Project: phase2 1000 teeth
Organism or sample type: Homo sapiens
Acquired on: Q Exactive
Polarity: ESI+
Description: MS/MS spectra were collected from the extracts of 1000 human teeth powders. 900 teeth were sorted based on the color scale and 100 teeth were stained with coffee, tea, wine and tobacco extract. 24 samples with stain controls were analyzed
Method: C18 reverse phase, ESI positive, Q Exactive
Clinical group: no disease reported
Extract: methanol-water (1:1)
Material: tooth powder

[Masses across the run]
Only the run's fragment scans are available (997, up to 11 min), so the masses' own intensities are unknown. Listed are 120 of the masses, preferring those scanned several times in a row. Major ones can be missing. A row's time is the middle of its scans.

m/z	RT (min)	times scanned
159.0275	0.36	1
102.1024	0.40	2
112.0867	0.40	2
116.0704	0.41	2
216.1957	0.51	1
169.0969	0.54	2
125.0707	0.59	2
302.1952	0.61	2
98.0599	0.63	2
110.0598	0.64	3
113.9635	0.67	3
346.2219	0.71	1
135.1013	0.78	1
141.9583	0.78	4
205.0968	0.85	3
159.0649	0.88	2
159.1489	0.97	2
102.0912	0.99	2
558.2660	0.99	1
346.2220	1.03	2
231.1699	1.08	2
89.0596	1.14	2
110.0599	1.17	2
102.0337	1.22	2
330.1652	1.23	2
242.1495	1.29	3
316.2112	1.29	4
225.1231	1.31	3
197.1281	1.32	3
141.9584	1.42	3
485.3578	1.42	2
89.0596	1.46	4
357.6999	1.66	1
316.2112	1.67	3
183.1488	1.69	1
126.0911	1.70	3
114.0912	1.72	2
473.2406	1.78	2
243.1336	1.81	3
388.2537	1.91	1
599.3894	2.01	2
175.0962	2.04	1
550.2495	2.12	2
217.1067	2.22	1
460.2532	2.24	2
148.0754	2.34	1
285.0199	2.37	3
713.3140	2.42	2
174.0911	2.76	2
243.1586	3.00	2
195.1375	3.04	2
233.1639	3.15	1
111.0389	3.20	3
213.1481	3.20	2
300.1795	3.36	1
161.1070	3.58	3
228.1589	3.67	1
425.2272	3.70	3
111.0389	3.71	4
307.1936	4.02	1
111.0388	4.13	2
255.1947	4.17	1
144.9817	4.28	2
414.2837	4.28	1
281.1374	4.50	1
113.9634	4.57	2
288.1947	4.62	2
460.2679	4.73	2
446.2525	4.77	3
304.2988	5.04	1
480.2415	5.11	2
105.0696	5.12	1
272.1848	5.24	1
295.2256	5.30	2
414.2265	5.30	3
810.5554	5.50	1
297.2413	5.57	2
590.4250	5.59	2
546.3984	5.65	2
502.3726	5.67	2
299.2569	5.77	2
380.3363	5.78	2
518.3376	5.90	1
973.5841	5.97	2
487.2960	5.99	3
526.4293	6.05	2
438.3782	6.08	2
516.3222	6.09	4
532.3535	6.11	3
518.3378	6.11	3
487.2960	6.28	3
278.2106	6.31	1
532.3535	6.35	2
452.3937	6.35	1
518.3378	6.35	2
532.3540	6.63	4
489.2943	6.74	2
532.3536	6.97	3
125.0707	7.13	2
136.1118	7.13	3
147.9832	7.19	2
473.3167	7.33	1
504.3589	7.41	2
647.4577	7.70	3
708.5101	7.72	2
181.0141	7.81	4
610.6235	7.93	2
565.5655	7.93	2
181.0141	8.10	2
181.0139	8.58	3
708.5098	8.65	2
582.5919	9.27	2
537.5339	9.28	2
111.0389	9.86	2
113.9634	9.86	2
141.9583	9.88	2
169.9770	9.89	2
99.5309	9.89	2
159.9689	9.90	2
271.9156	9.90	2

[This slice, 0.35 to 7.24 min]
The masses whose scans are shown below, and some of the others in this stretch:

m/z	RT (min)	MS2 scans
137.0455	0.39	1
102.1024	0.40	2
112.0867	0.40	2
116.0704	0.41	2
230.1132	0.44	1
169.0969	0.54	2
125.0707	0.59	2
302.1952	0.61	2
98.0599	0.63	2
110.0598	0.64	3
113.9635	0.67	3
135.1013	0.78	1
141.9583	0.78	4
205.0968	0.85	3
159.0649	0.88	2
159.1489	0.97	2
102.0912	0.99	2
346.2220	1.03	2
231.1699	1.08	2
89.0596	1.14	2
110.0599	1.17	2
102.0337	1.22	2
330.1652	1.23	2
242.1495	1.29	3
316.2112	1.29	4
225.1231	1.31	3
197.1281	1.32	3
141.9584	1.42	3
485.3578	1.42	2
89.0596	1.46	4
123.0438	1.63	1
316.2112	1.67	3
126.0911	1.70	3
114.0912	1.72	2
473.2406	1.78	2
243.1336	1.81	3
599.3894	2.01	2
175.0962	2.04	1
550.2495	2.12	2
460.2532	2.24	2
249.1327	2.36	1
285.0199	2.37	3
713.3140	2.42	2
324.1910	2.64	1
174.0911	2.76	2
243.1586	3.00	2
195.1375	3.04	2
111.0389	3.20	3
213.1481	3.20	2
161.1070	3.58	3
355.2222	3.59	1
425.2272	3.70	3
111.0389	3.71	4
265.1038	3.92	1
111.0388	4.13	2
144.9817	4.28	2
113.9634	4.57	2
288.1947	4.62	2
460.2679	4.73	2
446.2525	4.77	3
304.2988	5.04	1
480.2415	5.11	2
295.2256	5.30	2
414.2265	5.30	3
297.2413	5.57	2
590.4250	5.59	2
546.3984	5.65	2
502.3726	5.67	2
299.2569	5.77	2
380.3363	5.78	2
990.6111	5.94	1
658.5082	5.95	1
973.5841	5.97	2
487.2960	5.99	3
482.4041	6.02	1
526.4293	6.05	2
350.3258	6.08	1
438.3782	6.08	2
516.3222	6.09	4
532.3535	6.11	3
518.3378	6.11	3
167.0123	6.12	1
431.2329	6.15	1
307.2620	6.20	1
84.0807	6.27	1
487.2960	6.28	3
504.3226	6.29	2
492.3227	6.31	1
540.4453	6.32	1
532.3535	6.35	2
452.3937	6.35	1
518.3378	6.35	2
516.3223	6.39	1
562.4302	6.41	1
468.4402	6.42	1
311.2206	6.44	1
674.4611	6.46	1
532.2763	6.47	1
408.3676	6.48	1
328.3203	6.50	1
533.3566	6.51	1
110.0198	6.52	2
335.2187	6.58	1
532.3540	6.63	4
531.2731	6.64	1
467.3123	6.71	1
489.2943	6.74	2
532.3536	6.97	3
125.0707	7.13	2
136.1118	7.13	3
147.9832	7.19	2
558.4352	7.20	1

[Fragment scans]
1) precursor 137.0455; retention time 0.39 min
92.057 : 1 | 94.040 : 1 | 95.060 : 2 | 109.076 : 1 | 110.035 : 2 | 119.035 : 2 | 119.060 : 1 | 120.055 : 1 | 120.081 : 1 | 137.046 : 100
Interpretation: C5H5N4O+; most likely C5H4N4O as [M+H]+. No structure assigned. Confidence 0.99.
Ranked candidates for C5H4N4O [M+H]+: Allopurinol, Oc1ncnc2n[nH]cc12 (0.37) | Hypoxanthine, Oc1ncnc2nc[nH]c12 (0.07) | 2-Hydroxypurine, O=c1ncc2[nH]cnc2[nH]1 (0.05) | other (0.51)
Peak assignments: m/z 137.046 precursor | m/z 119.035 C5H3N4+ loss of H2O | m/z 110.035 C4H4N3O+ loss of HCN | m/z 94.040 C4H4N3+ loss of HNCO

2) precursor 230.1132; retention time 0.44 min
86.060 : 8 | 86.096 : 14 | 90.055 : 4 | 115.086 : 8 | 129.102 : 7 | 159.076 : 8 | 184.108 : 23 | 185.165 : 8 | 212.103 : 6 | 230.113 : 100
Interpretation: Composition C9H16N3O4+; not identified further. Confidence 0.96.
Peak assignments: m/z 230.113 precursor | m/z 212.103 C9H14N3O3+ loss of H2O | m/z 184.108 C8H14N3O2+ loss of CH2O2 | m/z 159.076 C6H11N2O3+ loss of C3H5NO | m/z 129.102 C6H13N2O+ loss of C3H3NO3 | m/z 115.086 C5H11N2O+ loss of C4H5NO3 | m/z 90.055 C3H8NO2+ loss of C6H8N2O2 | m/z 86.096 C5H12N+ loss of C4H4N2O4 | m/z 86.060 C4H8NO+ loss of C5H8N2O3

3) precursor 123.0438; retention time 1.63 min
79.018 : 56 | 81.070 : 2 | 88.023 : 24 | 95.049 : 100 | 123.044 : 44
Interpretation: C7H7O2+; most likely C7H6O2 as [M+H]+. No structure assigned. Confidence 0.96.
Ranked candidates for C7H6O2 [M+H]+: 3-Hydroxybenzaldehyde, O=Cc1cccc(O)c1 (0.36) | 4-hydroxybenzaldehyde, O=Cc1ccc(O)cc1 (0.04) | other (0.60)
Peak assignments: m/z 123.044 precursor | m/z 95.049 C6H7O+ loss of CO | m/z 79.018 C5H3O+ loss of C2H4O

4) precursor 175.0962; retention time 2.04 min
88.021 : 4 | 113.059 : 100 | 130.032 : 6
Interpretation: C8H15O4+; most likely C8H14O4 as [M+H]+. No structure assigned. Confidence 0.96.
Ranked candidates for C8H14O4 [M+H]+: 2-(2-hydroxyethoxy)ethyl (E)-but-2-enoate, CC=CC(=O)OCCOCCO (0.14) | 2-(2-hydroxyethoxy)ethyl 2-methylprop-2-enoate, C=C(C)C(=O)OCCOCCO (0.11) | 2-[4-(2-hydroxyethoxy)but-2-ynoxy]ethanol, OCCOCC#CCOCCO (0.04) | O=C(OCCOCCO)C1CC1 (in silico) (0.03) | other (0.68)
Peak assignments: m/z 113.059 C6H9O2+ loss of C2H6O2

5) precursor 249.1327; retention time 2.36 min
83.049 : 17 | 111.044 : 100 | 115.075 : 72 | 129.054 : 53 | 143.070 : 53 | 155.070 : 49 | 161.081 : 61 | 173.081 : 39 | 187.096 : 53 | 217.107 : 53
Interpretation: C11H21O6+; most likely C11H20O6 as [M+H]+. No structure assigned. Confidence 0.99.
Ranked candidates for C11H20O6 [M+H]+: 6-O-[2-(2-hydroxyethoxy)ethyl] 1-O-methyl hexanedioate, COC(=O)CCCCC(=O)OCCOCCO (in silico) (0.13) | O=C(O)CCCCCC(=O)OCCOCCO (in silico) (0.04) | other (0.83)
Peak assignments: m/z 217.107 C10H17O5+ loss of CH4O | m/z 187.096 C9H15O4+ loss of C2H6O2 | m/z 173.081 C8H13O4+ loss of C3H8O2 | m/z 161.081 C7H13O4+ loss of C4H8O2 | m/z 155.070 C8H11O3+ | m/z 143.070 C7H11O3+ loss of C4H10O3 | m/z 129.054 C6H9O3+ loss of C5H12O3 | m/z 115.075 C6H11O2+ loss of C5H10O4 | m/z 111.044 C6H7O2+ | m/z 83.049 C5H7O+ loss of C6H14O5

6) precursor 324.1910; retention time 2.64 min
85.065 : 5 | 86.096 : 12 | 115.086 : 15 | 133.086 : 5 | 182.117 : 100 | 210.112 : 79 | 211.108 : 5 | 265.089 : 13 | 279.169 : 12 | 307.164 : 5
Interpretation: C16H26N3O4+; most likely C16H25N3O4 as [M+H]+. No structure assigned. Confidence 0.93.
Peak assignments: m/z 307.164 C16H23N2O4+ loss of NH3 | m/z 279.169 C15H23N2O3+ loss of CH3NO | m/z 211.108 C10H15N2O3+ loss of C6H11NO | m/z 210.112 C11H16NO3+ loss of C5H10N2O | m/z 182.117 C10H16NO2+ loss of C6H10N2O2 | m/z 115.086 C5H11N2O+ | m/z 86.096 C5H12N+ | m/z 85.065 C5H9O+

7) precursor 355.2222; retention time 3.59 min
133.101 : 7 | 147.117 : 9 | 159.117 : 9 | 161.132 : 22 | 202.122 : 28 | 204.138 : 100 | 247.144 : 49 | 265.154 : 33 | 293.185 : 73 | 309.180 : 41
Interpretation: C18H31N2O5+; most likely C18H30N2O5 as [M+H]+. No structure assigned. Confidence 0.93.
Peak assignments: m/z 309.180 C16H25N2O4+ loss of C2H6O | m/z 293.185 C16H25N2O3+ loss of C2H6O2 | m/z 265.154 C14H21N2O3+ loss of C4H10O2 | m/z 204.138 C13H18NO+ loss of C5H13NO4 | m/z 161.132 C12H17+ loss of C6H14N2O5 | m/z 159.117 C12H15+ loss of C6H16N2O5 | m/z 147.117 C11H15+ | m/z 133.101 C10H13+

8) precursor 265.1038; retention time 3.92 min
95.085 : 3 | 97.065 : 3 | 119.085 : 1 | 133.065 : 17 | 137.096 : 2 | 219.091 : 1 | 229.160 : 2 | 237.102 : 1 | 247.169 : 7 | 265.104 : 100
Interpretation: Composition C12H18NaO5+; not identified further. This ion alone may not settle the call. Confidence 0.91.
Peak assignments: m/z 265.104 precursor | m/z 137.096 C9H13O+ loss of C3H5NaO4 | m/z 133.065 C9H9O+ | m/z 119.085 C9H11+ loss of C3H7NaO5 | m/z 97.065 C6H9O+ loss of C6H9NaO4 | m/z 95.085 C7H11+ loss of C5H7NaO5

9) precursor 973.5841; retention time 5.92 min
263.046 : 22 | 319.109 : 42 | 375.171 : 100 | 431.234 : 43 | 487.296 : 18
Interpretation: Ion formula probably C58H87O8P2+. Confidence 0.83.
Peak assignments: m/z 375.171 C21H28O4P+ | m/z 319.109 C17H20O4P+ | m/z 263.046 C13H12O4P+

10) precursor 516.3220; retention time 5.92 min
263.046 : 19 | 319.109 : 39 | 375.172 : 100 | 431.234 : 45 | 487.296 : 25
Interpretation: Ion formula probably C32H42N3O3+. A better scan would help confirm this. Confidence 0.77.
Peak assignments: m/z 487.296 C31H39N2O3+ loss of CH3N | m/z 431.234 C27H31N2O3+ loss of C5H11N | m/z 375.172 C23H23N2O3+ loss of C9H19N | m/z 319.109 C19H15N2O3+ loss of C13H27N

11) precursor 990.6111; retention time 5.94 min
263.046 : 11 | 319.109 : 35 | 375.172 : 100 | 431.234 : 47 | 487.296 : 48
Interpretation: [2M+NH4]+ of C29H43O4P; best candidate, uncertain: CC(C)(C)c1cc2c(c(C(C)(C)C)c1)OP(=O)(O)Oc1c(cc(C(C)(C)C)cc1C(C)(C)C)C2. This ion alone may not settle the call. Confidence 0.57.
Peak assignments: m/z 431.234 C25H36O4P+ | m/z 375.172 C21H28O4P+ | m/z 319.109 C17H20O4P+ | m/z 263.046 C13H12O4P+

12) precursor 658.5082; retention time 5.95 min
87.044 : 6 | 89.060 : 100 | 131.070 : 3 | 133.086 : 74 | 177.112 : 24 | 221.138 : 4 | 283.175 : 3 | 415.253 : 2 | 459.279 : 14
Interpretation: C33H72NO11+; most likely C33H68O11 as [M+NH4]+. No structure assigned. Confidence 0.78.
Ranked candidates for C33H68O11 [M+NH4]+: C13-Alcohol-10-ethoxylate, CCCCCCCCCCCCCOCCOCCOCCOCCOCCOCCOCCOCCOCCOCCO (0.23) | CCCCCCCCCCCC(C)OCCOCCOCCOCCOCCOCCOCCOCCOCCOCCO (0.20) | CC(C)CCCCCCCCCCOCCOCCOCCOCCOCCOCCOCCOCCOCCOCCO (0.05) | other (0.52)
Peak assignments: m/z 459.279 C20H43O11+ loss of C13H29N | m/z 177.112 C8H17O4+ | m/z 133.086 C6H13O3+ | m/z 89.060 C4H9O2+ | m/z 87.044 C4H7O2+

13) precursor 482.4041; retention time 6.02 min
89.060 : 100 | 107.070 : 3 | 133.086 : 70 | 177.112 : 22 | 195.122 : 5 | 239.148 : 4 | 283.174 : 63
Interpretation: C25H56NO7+; most likely C25H52O7 as [M+NH4]+. No structure assigned. Confidence 0.89.
Ranked candidates for C25H52O7 [M+NH4]+: CCCCCCCCCCCCCOCCOCCOCCOCCOCCOCCO (0.27) | CCCCCCCCCCCC(C)OCCOCCOCCOCCOCCOCCO (in silico) (0.08) | other (0.65)
Peak assignments: m/z 283.174 C12H27O7+ loss of C13H29N | m/z 239.148 C10H23O6+ | m/z 195.122 C8H19O5+

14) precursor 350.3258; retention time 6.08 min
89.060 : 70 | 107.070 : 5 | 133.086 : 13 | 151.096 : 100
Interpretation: Tentatively 2-[2-(2-tridecoxyethoxy)ethoxy]ethanol, CCCCCCCCCCCCCOCCOCCOCCO or a related isomer (C19H40O4, [M+NH4]+). Confidence 0.50.
Peak assignments: m/z 151.096 C6H15O4+ loss of C13H29N | m/z 107.070 C4H11O3+

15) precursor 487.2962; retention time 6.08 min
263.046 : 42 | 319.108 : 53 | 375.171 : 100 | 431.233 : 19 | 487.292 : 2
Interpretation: Comes out with scan 11, and together they fit one molecule, C29H43O4P, as [2M+NH4]+ there and [M+H]+ here. [M+H]+ of C29H43O4P; best candidate, uncertain: CC(C)(C)c1cc2c(c(C(C)(C)C)c1)OP(=O)(O)Oc1c(cc(C(C)(C)C)cc1C(C)(C)C)C2. Confidence 0.54.
Ranked candidates for C29H43O4P [M+H]+: CC(C)(C)c1cc2c(c(C(C)(C)C)c1)OP(=O)(O)Oc1c(cc(C(C)(C)C)cc1C(C)(C)C)C2 (0.54) | CC(C)(C)c1ccc2c(C(C)(C)C)c1Cc1c(C(C)(C)C)ccc(c1C(C)(C)C)OP(=O)(O)O2 (0.04) | COP1(=O)Oc2c(cc(C(C)(C)C)cc2C(C)(C)C)-c2cc(C(C)(C)C)cc(C(C)(C)C)c2O1 (0.04) | CC(C)(C)c1cc2c(c(C(C)(C)C)c1)Cc1c(cc(C(C)(C)C)cc1C(C)(C)C)OP(=O)(O)O2 (0.04) | other (0.34)
Peak assignments: m/z 487.292 precursor | m/z 431.233 C25H36O4P+ loss of C4H8 | m/z 375.171 C21H28O4P+ loss of C8H16 | m/z 319.108 C17H20O4P+ loss of C12H24 | m/z 263.046 C13H12O4P+

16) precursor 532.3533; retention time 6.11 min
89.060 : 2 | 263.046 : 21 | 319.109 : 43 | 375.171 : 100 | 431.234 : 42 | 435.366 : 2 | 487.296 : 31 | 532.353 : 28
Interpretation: Precursor loses C2H7N to 487.296. Ranked ion formulas (unconfirmed): C31H51NO4P+ 0.83. If right, neutral C31H50NO4P, [M+H]+. If C31H51NO4P+: assigned ions: 487.296 C29H44O4P+, 431.234 C25H36O4P+, 375.171 C21H28O4P+, 319.109 C17H20O4P+, 263.046 C13H12O4P+.

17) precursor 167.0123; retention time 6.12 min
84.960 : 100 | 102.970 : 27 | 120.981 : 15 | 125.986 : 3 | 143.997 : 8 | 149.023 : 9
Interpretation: Likely inorganic or metal-containing ion. Confidence 0.80.

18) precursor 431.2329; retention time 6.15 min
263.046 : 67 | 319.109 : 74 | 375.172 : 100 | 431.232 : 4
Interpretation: Precursor loses C4H8 to 375.172. Ranked ion formulas (unconfirmed): C25H36O4P+ 0.29.

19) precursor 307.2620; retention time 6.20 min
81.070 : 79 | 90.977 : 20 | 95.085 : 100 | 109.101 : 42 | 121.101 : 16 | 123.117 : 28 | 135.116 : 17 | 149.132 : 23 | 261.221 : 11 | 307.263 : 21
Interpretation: C20H35O2+; most likely C20H34O2 as [M+H]+. No structure assigned. Confidence 0.95.
Peak assignments: m/z 307.263 precursor | m/z 261.221 C18H29O+ loss of C2H6O | m/z 149.132 C11H17+ loss of C9H18O2 | m/z 135.116 C10H15+ loss of C10H20O2 | m/z 123.117 C9H15+ loss of C11H20O2 | m/z 121.101 C9H13+ loss of C11H22O2 | m/z 109.101 C8H13+ loss of C12H22O2 | m/z 95.085 C7H11+ | m/z 81.070 C6H9+

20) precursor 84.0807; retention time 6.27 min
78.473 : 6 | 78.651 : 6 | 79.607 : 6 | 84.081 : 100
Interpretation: Composition C5H10N+; not identified further. A better scan would help confirm this.

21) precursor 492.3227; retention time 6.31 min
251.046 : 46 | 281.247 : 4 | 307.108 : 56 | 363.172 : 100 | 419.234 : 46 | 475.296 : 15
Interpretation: [M+NH4]+ of C28H43O4P; best candidate, uncertain: bis(2,4-ditert-butylphenyl) hydrogen phosphate, CC(C)(C)c1ccc(OP(=O)(O)Oc2ccc(C(C)(C)C)cc2C(C)(C)C)c(C(C)(C)C)c1. Confidence 0.64.
Ranked candidates for C28H43O4P [M+NH4]+: bis(2,4-ditert-butylphenyl) hydrogen phosphate, CC(C)(C)c1ccc(OP(=O)(O)Oc2ccc(C(C)(C)C)cc2C(C)(C)C)c(C(C)(C)C)c1 (0.64) | bis(2,6-ditert-butylphenyl) hydrogen phosphate, CC(C)(C)c1cccc(C(C)(C)C)c1OP(=O)(O)Oc1c(C(C)(C)C)cccc1C(C)(C)C (0.04) | bis(3,5-ditert-butylphenyl) hydrogen phosphate, CC(C)(C)c1cc(OP(=O)(O)Oc2cc(C(C)(C)C)cc(C(C)(C)C)c2)cc(C(C)(C)C)c1 (0.03) | other (0.29)
Peak assignments: m/z 475.296 C28H44O4P+ loss of NH3 | m/z 419.234 C24H36O4P+ loss of C4H11N | m/z 363.172 C20H28O4P+ loss of C8H19N | m/z 307.108 C16H20O4P+ loss of C12H27N | m/z 251.046 C12H12O4P+

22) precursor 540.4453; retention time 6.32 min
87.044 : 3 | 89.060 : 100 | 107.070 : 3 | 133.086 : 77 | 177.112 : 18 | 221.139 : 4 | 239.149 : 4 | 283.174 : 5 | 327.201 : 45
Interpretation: Tentatively CCCCCCCCCCCCCCOCCOCCOCCOCCOCCOCCOCCO or a related isomer (C28H58O8, [M+NH4]+). Confidence 0.61.
Peak assignments: m/z 327.201 C14H31O8+ | m/z 283.174 C12H27O7+ | m/z 239.149 C10H23O6+

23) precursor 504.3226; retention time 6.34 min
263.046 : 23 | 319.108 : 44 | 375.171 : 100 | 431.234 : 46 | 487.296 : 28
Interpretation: [M+NH4]+ of C29H43O4P; best candidate, uncertain: CC(C)(C)c1cc2c(c(C(C)(C)C)c1)OP(=O)(O)Oc1c(cc(C(C)(C)C)cc1C(C)(C)C)C2. Confidence 0.63.
Ranked candidates for C29H43O4P [M+NH4]+: CC(C)(C)c1cc2c(c(C(C)(C)C)c1)OP(=O)(O)Oc1c(cc(C(C)(C)C)cc1C(C)(C)C)C2 (0.63) | other (0.37)
Peak assignments: m/z 487.296 C29H44O4P+ loss of NH3 | m/z 431.234 C25H36O4P+ loss of C4H11N | m/z 375.171 C21H28O4P+ loss of C8H19N | m/z 319.108 C17H20O4P+ loss of C12H27N | m/z 263.046 C13H12O4P+

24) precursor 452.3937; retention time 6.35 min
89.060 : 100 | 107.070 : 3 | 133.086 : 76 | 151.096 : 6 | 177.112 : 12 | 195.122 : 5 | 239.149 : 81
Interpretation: Likely CCCCCCCCCCCCCCOCCOCCOCCOCCOCCO or a close isomer (C24H50O6, [M+NH4]+). Confidence 0.75.
Peak assignments: m/z 239.149 C10H23O6+ | m/z 195.122 C8H19O5+ | m/z 151.096 C6H15O4+

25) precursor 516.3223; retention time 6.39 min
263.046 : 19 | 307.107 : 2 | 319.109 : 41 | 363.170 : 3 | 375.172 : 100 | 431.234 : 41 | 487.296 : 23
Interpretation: Ion formula probably C30H47NO4P+. This ion alone may not settle the call. Confidence 0.79.
Peak assignments: m/z 487.296 C29H44O4P+ loss of CH3N | m/z 431.234 C25H36O4P+ loss of C5H11N | m/z 375.172 C21H28O4P+ loss of C9H19N | m/z 319.109 C17H20O4P+ loss of C13H27N | m/z 263.046 C13H12O4P+

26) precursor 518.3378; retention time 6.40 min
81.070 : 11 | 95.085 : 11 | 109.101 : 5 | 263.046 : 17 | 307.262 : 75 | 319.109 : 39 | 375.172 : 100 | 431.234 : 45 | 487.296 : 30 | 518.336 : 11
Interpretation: Precursor loses CH5N to 487.296. By mass alone: 95.085 C7H11+, 81.070 C6H9+. Ranked ion formulas (unconfirmed): C30H49NO4P+ 0.28.

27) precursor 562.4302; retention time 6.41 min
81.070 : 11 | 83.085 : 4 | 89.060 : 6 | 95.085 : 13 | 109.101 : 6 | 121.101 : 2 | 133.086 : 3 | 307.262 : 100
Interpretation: Tentatively CCCCCC=CCC=CCCCCCCCC(=O)OCCOCCOCCOCCOCCOCCO or a related isomer (C30H56O8, [M+NH4]+). Confidence 0.65.
Peak assignments: m/z 307.262 C20H35O2+ | m/z 109.101 C8H13+ | m/z 95.085 C7H11+ | m/z 81.070 C6H9+

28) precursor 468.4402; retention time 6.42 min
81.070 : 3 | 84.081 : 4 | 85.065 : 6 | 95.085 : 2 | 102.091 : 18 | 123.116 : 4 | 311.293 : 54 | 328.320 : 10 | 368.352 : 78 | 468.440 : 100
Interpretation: Likely CCCCCCCCCCCCCCCCCC(=O)OCCN1C(C)(C)CC(O)CC1(C)C or a close isomer (C29H57NO3, [M+H]+). Confidence 0.71. Class: Fatty Acyls.
Peak assignments: m/z 468.440 precursor | m/z 368.352 C23H46NO2+ loss of C6H12O | m/z 328.320 C20H42NO2+ loss of C9H16O | m/z 311.293 C20H39O2+ loss of C9H19NO | m/z 123.116 C9H15+ | m/z 102.091 C5H12NO+ | m/z 85.065 C5H9O+ | m/z 84.081 C5H10N+ | m/z 81.070 C6H9+

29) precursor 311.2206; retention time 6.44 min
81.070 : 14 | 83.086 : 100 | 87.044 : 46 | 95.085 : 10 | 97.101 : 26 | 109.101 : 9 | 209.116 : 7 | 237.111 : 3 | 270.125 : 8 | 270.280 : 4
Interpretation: C18H31O4+; most likely C18H30O4 as [M+H]+. No structure assigned. Confidence 0.72.
Ranked candidates for C18H30O4 [M+H]+: 10-(2-methylprop-2-enoyloxy)decyl 2-methylprop-2-enoate, C=C(C)C(=O)OCCCCCCCCCCOC(=O)C(=C)C (0.26) | C=C(C)C(=O)OCCC(CCCCC)CCOC(=O)C(=C)C (0.03) | C=C(C)C(=O)OCC(CCC)(CCCC)COC(=O)C(=C)C (0.03) | other (0.68)
Peak assignments: m/z 209.116 C12H17O3+ loss of C6H14O | m/z 109.101 C8H13+ | m/z 97.101 C7H13+ | m/z 95.085 C7H11+ | m/z 87.044 C4H7O2+ | m/z 83.086 C6H11+ | m/z 81.070 C6H9+

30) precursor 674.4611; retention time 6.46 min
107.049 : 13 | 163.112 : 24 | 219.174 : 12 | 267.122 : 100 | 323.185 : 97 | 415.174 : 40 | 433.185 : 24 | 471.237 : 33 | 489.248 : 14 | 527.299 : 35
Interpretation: [M+NH4]+ of C39H60O8, probably CC(C)(C)c1cc(CCC(=O)OCC(CO)(CO)COC(=O)CCc2cc(C(C)(C)C)c(O)c(C(C)(C)C)c2)cc(C(C)(C)C)c1O. Confidence 0.77.
Ranked candidates for C39H60O8 [M+NH4]+: CC(C)(C)c1cc(CCC(=O)OCC(CO)(CO)COC(=O)CCc2cc(C(C)(C)C)c(O)c(C(C)(C)C)c2)cc(C(C)(C)C)c1O (0.77) | other (0.23)
Peak assignments: m/z 489.248 C27H37O8+ loss of C12H27N | m/z 433.185 C23H29O8+ | m/z 323.185 C18H27O5+ | m/z 267.122 C14H19O5+ | m/z 219.174 C15H23O+ (piece *Cc1cc(C(C)(C)C)c(O)c(C(C)(C)C)c1) | m/z 163.112 C11H15O+ | m/z 107.049 C7H7O+ hydroxybenzyl

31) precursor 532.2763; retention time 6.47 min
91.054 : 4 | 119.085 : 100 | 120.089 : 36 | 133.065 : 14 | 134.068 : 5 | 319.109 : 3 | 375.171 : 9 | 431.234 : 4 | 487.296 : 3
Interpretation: By mass alone: 119.085 C9H11+. Ranked ion formulas (unconfirmed): C29H39N3NaO5+ 0.14.

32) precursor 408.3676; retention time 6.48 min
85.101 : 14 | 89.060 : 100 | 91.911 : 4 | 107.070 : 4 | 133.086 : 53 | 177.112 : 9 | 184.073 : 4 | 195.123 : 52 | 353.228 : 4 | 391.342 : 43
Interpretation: Tentatively 2-[2-[2-(2-tetradecoxyethoxy)ethoxy]ethoxy]ethanol, CCCCCCCCCCCCCCOCCOCCOCCOCCO or a related isomer (C22H46O5, [M+NH4]+). Confidence 0.68.
Peak assignments: m/z 391.342 C22H47O5+ loss of NH3 | m/z 195.123 C8H19O5+ | m/z 85.101 C6H13+

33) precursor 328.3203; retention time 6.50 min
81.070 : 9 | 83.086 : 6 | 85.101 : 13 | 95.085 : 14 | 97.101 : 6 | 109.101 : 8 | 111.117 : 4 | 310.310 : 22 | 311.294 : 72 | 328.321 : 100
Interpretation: Likely NAE 18:0, CCCCCCCCCCCCCCCCCC(=O)NCCO or a close isomer (C20H41NO2, [M+H]+). Confidence 0.82.
Peak assignments: m/z 328.321 precursor | m/z 311.294 C20H39O2+ loss of NH3 | m/z 310.310 C20H40NO+ loss of H2O | m/z 111.117 C8H15+ | m/z 109.101 C8H13+ | m/z 97.101 C7H13+ | m/z 95.085 C7H11+ | m/z 85.101 C6H13+ | m/z 83.086 C6H11+ | m/z 81.070 C6H9+

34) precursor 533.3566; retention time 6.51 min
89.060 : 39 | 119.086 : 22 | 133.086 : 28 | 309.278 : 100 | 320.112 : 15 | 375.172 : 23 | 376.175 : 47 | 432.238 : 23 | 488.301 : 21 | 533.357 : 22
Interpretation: Precursor loses C2H7N to 488.301. Ranked ion formulas (unconfirmed): C30H49N2O6+ 0.62. If C30H49N2O6+: assigned product ions: 488.301 C28H42NO6+, 432.238 C24H34NO6+, 376.175 C20H26NO6+, 320.112 C16H18NO6+, 309.278 C20H37O2+, 119.086 C9H11+.

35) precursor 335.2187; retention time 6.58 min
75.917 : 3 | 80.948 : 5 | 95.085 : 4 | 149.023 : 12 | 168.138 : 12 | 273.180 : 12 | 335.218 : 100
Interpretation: Ion formula probably C18H32NaO4+. A better scan would help confirm this.

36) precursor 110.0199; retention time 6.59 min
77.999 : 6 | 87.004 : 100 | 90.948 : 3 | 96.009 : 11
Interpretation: Likely inorganic or metal-containing ion. Confidence 0.92.

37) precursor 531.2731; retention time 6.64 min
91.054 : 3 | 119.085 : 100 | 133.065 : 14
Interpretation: Ranked ion formulas (unconfirmed): C33H39O6+ 0.74. If right, neutral C33H38O6, [M+H]+. If C33H39O6+: assigned ions: 133.065 C9H9O+, 119.085 C9H11+.

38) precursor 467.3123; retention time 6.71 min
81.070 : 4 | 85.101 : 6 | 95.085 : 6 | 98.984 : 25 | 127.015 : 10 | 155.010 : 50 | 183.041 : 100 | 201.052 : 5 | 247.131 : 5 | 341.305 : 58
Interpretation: C23H48O7P+; most likely C23H47O7P as [M+H]+. No structure assigned. Confidence 0.93.
Ranked candidates for C23H47O7P [M+H]+: CCCCCCCCCCCCCCCCCC(=O)OCC(O)COP(=O)(O)OCC (in silico) (0.20) | other (0.80)
Peak assignments: m/z 341.305 C21H41O3+ loss of C2H7O4P | m/z 201.052 C5H14O6P+ | m/z 183.041 C5H12O5P+ | m/z 155.010 C3H8O5P+ | m/z 127.015 C2H8O4P+ | m/z 98.984 H4O4P+ | m/z 95.085 C7H11+ | m/z 85.101 C6H13+ | m/z 81.070 C6H9+

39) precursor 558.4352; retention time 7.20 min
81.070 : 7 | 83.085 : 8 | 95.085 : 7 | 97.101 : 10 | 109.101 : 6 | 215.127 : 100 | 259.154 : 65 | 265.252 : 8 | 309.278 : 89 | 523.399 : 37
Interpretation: C31H60NO7+; most likely C31H56O7 as [M+NH4]+. No structure assigned. Confidence 1.00.
Ranked candidates for C31H56O7 [M+NH4]+: CCCCCCCCC=CCCCCCCCC(=O)OCCOC(=O)CCCCCCCC(=O)OCCO (in silico) (0.22) | other (0.78)
Peak assignments: m/z 523.399 C31H55O6+ loss of H2O + NH3 | m/z 309.278 C20H37O2+ | m/z 265.252 C18H33O+ | m/z 259.154 C13H23O5+ | m/z 215.127 C11H19O4+ | m/z 109.101 C8H13+ | m/z 97.101 C7H13+ | m/z 95.085 C7H11+ | m/z 83.085 C6H11+ | m/z 81.070 C6H9+

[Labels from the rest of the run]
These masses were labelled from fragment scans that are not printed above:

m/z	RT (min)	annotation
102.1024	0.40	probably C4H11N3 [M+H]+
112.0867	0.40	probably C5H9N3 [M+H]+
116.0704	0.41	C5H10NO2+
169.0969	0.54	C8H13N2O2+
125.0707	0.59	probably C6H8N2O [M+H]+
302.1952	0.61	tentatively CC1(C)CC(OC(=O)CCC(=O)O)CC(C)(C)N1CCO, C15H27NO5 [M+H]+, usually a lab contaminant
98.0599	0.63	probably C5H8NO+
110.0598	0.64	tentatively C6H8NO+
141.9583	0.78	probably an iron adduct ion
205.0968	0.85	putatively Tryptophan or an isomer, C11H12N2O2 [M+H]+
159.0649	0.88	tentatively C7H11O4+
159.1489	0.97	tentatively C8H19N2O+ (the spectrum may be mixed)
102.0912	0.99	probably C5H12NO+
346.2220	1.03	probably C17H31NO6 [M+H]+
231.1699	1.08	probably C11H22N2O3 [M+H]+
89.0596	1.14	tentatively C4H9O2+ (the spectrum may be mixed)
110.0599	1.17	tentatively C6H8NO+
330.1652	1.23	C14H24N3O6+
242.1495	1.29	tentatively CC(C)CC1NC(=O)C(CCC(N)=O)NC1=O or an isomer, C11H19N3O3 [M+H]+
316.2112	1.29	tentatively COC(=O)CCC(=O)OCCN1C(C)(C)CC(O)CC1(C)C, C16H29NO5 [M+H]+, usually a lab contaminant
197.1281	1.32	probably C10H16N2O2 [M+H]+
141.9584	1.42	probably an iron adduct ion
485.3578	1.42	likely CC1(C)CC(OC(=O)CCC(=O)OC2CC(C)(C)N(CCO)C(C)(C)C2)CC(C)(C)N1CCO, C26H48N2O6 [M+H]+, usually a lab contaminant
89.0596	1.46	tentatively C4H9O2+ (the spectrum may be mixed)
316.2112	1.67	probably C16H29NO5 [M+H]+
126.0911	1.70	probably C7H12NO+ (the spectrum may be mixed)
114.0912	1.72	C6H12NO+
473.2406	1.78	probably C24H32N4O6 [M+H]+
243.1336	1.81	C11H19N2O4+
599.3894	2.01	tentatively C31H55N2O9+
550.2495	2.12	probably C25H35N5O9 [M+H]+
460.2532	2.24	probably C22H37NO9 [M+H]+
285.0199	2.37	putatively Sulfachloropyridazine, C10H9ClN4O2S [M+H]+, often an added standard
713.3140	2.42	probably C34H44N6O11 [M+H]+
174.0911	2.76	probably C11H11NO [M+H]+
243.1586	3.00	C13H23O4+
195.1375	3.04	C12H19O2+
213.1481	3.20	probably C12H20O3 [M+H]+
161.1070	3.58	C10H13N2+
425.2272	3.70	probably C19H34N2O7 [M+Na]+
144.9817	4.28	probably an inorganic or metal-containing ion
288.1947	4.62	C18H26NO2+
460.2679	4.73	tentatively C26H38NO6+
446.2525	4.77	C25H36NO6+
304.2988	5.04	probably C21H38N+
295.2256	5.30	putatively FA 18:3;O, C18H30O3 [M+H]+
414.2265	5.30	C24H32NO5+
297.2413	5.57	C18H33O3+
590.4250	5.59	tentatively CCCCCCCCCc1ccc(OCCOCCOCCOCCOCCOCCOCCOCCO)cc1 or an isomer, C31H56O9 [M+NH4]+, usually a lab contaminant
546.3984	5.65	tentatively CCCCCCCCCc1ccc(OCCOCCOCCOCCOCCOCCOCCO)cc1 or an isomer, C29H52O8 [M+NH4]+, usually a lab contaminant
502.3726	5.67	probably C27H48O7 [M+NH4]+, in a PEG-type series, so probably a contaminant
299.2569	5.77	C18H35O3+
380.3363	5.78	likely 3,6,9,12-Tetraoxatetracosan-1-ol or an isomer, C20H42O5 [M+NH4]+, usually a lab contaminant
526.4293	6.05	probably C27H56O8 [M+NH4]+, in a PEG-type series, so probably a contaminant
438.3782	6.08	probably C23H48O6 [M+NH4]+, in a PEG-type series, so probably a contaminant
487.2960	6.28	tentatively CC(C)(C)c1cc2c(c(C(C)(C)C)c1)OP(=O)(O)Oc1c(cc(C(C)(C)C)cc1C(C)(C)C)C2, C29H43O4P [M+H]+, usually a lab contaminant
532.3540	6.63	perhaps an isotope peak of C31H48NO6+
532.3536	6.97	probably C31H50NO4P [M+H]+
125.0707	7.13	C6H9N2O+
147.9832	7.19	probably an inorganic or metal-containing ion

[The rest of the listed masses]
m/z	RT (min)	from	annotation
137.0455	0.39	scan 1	probably C5H4N4O [M+H]+
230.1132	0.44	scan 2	C9H16N3O4+
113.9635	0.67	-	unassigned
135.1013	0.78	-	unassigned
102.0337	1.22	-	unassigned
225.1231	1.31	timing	probably [M+H-NH3]+ of the molecule that gives 242.1495 (tentatively CC(C)CC1NC(=O)C(CCC(N)=O)NC1=O or an isomer)
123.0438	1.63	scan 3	probably C7H6O2 [M+H]+
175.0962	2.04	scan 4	probably C8H14O4 [M+H]+
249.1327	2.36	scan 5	probably C11H20O6 [M+H]+
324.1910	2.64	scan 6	probably C16H25N3O4 [M+H]+
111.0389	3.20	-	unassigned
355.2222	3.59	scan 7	probably C18H30N2O5 [M+H]+
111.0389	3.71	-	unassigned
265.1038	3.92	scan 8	probably C12H18NaO5+
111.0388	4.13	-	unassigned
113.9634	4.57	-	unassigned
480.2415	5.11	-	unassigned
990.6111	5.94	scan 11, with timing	probably [2M+NH4]+ of the molecule that gives 487.2960 (C29H43O4P), usually a lab contaminant
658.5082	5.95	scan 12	probably C33H68O11 [M+NH4]+
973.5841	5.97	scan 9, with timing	probably [2M+H]+ of the molecule that gives 487.2960 (C29H43O4P), usually a lab contaminant
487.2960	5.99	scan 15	tentatively CC(C)(C)c1cc2c(c(C(C)(C)C)c1)OP(=O)(O)Oc1c(cc(C(C)(C)C)cc1C(C)(C)C)C2, C29H43O4P [M+H]+, usually a lab contaminant
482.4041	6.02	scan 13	probably C25H52O7 [M+NH4]+, in a PEG-type series, so probably a contaminant
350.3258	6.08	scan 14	tentatively 2-[2-(2-tridecoxyethoxy)ethoxy]ethanol or an isomer, C19H40O4 [M+NH4]+, usually a lab contaminant
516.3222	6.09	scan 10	tentatively C32H42N3O3+
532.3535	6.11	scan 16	unassigned
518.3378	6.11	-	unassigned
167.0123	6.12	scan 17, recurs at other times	probably an inorganic or metal-containing ion (perhaps background, or a peak's tail)
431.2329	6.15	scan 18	unassigned
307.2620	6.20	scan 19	probably C20H34O2 [M+H]+
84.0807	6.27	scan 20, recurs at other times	probably C5H10N+ (perhaps background, or a peak's tail)
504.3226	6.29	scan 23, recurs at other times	tentatively CC(C)(C)c1cc2c(c(C(C)(C)C)c1)OP(=O)(O)Oc1c(cc(C(C)(C)C)cc1C(C)(C)C)C2, C29H43O4P [M+NH4]+, usually a lab contaminant (perhaps background, or a peak's tail)
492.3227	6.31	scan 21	tentatively bis(2,4-ditert-butylphenyl) hydrogen phosphate, C28H43O4P [M+NH4]+, usually a lab contaminant
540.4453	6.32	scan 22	tentatively CCCCCCCCCCCCCCOCCOCCOCCOCCOCCOCCOCCO or an isomer, C28H58O8 [M+NH4]+, usually a lab contaminant
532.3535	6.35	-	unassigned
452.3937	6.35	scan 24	likely CCCCCCCCCCCCCCOCCOCCOCCOCCOCCO or an isomer, C24H50O6 [M+NH4]+, usually a lab contaminant
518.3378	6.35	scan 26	unassigned
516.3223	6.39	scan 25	tentatively C30H47NO4P+
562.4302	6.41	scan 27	tentatively CCCCCC=CCC=CCCCCCCCC(=O)OCCOCCOCCOCCOCCOCCO or an isomer, C30H56O8 [M+NH4]+, usually a lab contaminant
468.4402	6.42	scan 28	likely CCCCCCCCCCCCCCCCCC(=O)OCCN1C(C)(C)CC(O)CC1(C)C or an isomer, C29H57NO3 [M+H]+, usually a lab contaminant
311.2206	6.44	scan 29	probably C18H30O4 [M+H]+
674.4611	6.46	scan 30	likely CC(C)(C)c1cc(CCC(=O)OCC(CO)(CO)COC(=O)CCc2cc(C(C)(C)C)c(O)c(C(C)(C)C)c2)cc(C(C)(C)C)c1O, C39H60O8 [M+NH4]+, usually a lab contaminant
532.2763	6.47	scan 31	unassigned
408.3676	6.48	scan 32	tentatively 2-[2-[2-(2-tetradecoxyethoxy)ethoxy]ethoxy]ethanol or an isomer, C22H46O5 [M+NH4]+, usually a lab contaminant
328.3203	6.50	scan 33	likely NAE 18:0 or an isomer, C20H41NO2 [M+H]+
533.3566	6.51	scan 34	unassigned
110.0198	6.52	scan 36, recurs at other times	probably an inorganic or metal-containing ion (perhaps background, or a peak's tail)
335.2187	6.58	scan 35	tentatively C18H32NaO4+
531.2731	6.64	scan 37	unassigned
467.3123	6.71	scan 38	probably C23H47O7P [M+H]+
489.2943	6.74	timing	probably [M+Na]+ of the molecule that gives 467.3123 (C23H47O7P)
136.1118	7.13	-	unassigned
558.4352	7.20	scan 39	probably C31H56O7 [M+NH4]+

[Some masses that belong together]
- At 1.29 min, 2 masses probably come from one molecule, tentatively CC(C)CC1NC(=O)C(CCC(N)=O)NC1=O or an isomer (C11H19N3O3): 242.1495 [M+H]+ and 225.1231 [M+H-NH3]+.
- At 5.99 min, 3 masses probably come from one molecule, tentatively CC(C)(C)c1cc2c(c(C(C)(C)C)c1)OP(=O)(O)Oc1c(cc(C(C)(C)C)cc1C(C)(C)C)C2 (C29H43O4P), usually a lab contaminant: 487.2960 [M+H]+, 973.5841 [2M+H]+ and 990.6111 [2M+NH4]+.
- At 6.71 min, 2 masses probably come from one molecule, C23H47O7P: 467.3123 [M+H]+ and 489.2943 [M+Na]+.